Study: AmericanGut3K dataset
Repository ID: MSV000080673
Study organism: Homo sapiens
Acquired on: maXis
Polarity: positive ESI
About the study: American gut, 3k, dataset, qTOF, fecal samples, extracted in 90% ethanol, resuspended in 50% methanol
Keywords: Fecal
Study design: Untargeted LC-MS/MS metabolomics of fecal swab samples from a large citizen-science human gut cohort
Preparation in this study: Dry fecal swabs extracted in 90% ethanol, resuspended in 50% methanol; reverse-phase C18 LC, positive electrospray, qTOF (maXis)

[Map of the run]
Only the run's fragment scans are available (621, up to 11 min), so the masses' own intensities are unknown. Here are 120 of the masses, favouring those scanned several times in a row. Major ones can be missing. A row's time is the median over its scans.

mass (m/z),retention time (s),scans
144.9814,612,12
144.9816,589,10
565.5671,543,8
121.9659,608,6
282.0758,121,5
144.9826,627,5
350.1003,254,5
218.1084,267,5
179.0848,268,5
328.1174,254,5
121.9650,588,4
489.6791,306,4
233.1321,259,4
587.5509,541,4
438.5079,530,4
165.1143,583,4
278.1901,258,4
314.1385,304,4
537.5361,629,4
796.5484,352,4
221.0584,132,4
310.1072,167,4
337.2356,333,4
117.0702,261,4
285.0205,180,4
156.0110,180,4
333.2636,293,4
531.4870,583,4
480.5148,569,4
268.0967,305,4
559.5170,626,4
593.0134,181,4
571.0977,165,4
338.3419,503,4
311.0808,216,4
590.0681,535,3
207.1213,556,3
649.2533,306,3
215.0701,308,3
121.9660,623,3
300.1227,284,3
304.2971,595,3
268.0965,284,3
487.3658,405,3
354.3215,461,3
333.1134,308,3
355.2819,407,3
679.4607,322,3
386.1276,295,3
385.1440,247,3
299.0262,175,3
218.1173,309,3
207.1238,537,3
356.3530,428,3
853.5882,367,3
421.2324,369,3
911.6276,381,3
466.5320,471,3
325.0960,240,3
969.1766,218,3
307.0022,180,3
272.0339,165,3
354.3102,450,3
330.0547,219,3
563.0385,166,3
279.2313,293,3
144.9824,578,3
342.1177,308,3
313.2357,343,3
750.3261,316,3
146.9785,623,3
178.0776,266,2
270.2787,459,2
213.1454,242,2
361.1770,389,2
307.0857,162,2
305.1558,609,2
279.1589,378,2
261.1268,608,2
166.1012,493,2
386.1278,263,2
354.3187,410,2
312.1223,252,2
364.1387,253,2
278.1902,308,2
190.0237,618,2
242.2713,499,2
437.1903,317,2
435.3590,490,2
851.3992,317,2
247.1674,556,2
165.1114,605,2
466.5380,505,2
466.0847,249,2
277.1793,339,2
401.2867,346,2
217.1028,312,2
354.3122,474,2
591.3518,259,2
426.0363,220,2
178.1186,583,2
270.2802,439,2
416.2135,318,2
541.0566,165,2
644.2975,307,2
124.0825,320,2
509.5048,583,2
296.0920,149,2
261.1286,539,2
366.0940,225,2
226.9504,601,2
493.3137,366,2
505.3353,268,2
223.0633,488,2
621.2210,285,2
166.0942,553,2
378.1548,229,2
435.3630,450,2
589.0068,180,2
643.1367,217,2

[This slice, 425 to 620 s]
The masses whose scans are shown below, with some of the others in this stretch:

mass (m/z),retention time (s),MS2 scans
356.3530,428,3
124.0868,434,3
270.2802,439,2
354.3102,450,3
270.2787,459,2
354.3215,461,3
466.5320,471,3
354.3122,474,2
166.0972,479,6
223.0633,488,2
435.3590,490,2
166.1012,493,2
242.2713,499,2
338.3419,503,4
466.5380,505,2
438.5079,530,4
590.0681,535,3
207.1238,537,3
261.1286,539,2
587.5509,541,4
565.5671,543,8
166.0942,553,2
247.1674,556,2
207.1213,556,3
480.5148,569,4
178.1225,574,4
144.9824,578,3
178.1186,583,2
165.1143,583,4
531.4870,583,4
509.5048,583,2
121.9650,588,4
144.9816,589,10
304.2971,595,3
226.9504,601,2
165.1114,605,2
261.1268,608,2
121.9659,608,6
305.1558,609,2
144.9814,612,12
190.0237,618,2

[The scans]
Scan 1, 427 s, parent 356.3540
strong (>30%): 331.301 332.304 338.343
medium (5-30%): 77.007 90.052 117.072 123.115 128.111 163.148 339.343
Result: Ion formula C22H46NO2+; adduct and structure open. This scan alone may not settle the call. Some main peaks are unassigned, so the spectrum may be mixed.

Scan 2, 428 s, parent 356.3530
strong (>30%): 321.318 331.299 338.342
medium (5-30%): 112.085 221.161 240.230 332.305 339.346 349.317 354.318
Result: Ion formula C22H46NO2+; adduct and structure open.

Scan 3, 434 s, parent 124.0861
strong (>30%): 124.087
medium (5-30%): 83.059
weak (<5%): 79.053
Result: Ion formula C6H10N3+; adduct and structure open. This scan alone may not settle the call. (p = 0.90).
Peaks:
83.059 C4H7N2+
124.087 C6H10N3+ (precursor)

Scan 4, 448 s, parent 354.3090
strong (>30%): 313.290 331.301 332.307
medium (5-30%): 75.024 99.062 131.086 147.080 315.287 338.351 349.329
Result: No confident match or formula.

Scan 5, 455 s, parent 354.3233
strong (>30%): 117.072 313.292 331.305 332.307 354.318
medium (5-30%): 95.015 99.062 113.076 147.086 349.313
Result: Not annotated.

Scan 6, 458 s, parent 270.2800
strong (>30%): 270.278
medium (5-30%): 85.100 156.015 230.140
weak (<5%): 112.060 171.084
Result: Ion formula C17H36NO+; adduct and structure open. This scan alone may not settle the call.

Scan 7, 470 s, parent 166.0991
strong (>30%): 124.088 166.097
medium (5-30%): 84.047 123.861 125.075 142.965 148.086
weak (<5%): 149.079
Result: Likely formula C8H11N3O ([M+H]+, ion C8H12N3O+).

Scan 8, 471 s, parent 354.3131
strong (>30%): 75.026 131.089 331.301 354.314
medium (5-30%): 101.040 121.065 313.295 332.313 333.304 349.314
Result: Best ion formula, uncertain: C23H41NNa+. This ion alone may not settle the call. Some main peaks are unassigned, so the spectrum may be mixed.

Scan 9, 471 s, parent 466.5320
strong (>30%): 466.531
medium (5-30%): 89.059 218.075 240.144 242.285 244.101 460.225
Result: Best ion formula, uncertain: C32H68N+. This scan alone may not settle the call.

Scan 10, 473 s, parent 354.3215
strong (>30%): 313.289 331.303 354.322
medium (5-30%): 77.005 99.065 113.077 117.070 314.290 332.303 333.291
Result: Fragments with one fitting formula: 117.070 C9H9+.

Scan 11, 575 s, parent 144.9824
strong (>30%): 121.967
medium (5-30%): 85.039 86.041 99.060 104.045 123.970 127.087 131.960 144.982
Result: Best ion formula, uncertain: C5H2N2NaS+. This scan alone may not settle the call. Some main peaks are unassigned, so the spectrum may be mixed.

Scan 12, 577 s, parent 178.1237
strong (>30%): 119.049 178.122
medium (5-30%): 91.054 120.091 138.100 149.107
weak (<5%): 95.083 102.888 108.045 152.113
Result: Likely formula C11H15NO ([M+H]+, ion C11H16NO+). This scan alone may not settle the call. (p = 0.84).
Peaks:
91.054 C7H7+
108.045 C6H6NO+
119.049 C8H7O+
178.122 C11H16NO+ (precursor)

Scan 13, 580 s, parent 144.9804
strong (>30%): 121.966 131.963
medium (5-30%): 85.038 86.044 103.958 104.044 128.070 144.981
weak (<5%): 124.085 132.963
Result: Best ion formula, uncertain: C2H7ClO3P+. This scan alone may not settle the call. Some main peaks are unassigned, so the spectrum may be mixed.

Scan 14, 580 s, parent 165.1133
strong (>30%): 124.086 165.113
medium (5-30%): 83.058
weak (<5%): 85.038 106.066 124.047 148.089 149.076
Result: Ion formula C8H13N4+; adduct and structure open. This scan alone may not settle the call. (p = 0.96).
Peaks:
124.086 C6H10N3+
165.113 C8H13N4+ (precursor)

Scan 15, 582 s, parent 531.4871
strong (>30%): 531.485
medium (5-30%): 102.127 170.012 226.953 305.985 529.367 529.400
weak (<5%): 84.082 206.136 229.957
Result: Ion formula C32H64N2NaO2+; adduct and structure open. This ion alone may not settle the call.

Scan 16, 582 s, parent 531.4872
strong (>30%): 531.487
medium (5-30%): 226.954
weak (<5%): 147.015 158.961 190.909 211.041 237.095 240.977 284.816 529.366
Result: Best ion formula, uncertain: C32H64N2NaO2+. This ion alone may not settle the call.

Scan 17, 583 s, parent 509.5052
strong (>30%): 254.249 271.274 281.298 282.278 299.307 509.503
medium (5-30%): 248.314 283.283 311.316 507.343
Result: Best ion formula, uncertain: C32H65N2O2+. This scan alone may not settle the call. (p = 0.77).
Ranked candidates for C32H64N2O2 [M+H]+:
11% N-[2-(tetradecanoylamino)ethyl]hexadecanamide, CCCCCCCCCCCCCCCC(=O)NCCNC(=O)CCCCCCCCCCCCC
3% N-[4-(tetradecanoylamino)butyl]tetradecanamide, CCCCCCCCCCCCCC(=O)NCCCCNC(=O)CCCCCCCCCCCCC
86% something else
Peaks:
254.249 C16H32NO+
271.274 C16H35N2O+
282.278 C18H36NO+
509.503 C32H65N2O2+ (precursor)

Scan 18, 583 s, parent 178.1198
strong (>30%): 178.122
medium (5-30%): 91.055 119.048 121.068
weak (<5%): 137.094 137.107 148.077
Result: Best ion formula, uncertain: C11H16NO+. (p = 0.72).
Peaks:
91.055 C7H7+
119.048 C8H7O+
178.122 C11H16NO+ (precursor)

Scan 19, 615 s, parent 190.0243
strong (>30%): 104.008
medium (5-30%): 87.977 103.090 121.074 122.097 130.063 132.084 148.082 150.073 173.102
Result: Unknown.

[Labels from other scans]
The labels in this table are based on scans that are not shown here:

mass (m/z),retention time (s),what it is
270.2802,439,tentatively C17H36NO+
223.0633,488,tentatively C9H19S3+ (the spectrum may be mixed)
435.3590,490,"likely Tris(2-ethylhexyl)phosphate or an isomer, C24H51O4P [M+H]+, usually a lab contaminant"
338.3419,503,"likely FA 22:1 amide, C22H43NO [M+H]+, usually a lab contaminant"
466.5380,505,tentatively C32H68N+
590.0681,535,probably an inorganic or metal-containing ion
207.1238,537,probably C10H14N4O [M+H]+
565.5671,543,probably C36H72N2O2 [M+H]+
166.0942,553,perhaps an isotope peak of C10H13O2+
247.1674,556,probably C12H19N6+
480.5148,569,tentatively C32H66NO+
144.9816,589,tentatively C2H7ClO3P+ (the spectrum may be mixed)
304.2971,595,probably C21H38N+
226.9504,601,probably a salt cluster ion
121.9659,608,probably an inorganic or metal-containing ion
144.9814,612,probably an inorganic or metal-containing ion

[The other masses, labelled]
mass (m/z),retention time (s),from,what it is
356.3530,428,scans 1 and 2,probably C22H46NO2+ (the spectrum may be mixed)
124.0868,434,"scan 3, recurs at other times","probably C6H10N3+ (perhaps background, or a peak's tail)"
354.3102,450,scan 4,not assigned
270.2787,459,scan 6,probably C17H36NO+
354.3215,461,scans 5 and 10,not assigned
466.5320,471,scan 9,tentatively C32H68N+
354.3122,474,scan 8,tentatively C23H41NNa+ (the spectrum may be mixed)
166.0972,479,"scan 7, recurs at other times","probably C8H11N3O [M+H]+ (perhaps background, or a peak's tail)"
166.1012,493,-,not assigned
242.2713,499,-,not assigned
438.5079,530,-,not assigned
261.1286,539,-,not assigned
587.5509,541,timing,probably [M+Na]+ of the molecule that gives 565.5671 (C36H72N2O2)
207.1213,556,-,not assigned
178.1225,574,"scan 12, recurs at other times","probably C11H15NO [M+H]+ (perhaps background, or a peak's tail)"
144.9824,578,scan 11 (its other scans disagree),tentatively C5H2N2NaS+ (the spectrum may be mixed)
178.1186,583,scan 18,tentatively C11H16NO+
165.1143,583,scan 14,probably C8H13N4+
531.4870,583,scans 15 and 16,probably C32H64N2NaO2+
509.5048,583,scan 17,tentatively C32H65N2O2+
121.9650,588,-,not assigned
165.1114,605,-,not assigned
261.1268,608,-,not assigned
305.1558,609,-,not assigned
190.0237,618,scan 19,not assigned

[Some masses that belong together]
- At 543 s, 2 masses probably come from one molecule, C36H72N2O2: 565.5671 [M+H]+ and 587.5509 [M+Na]+.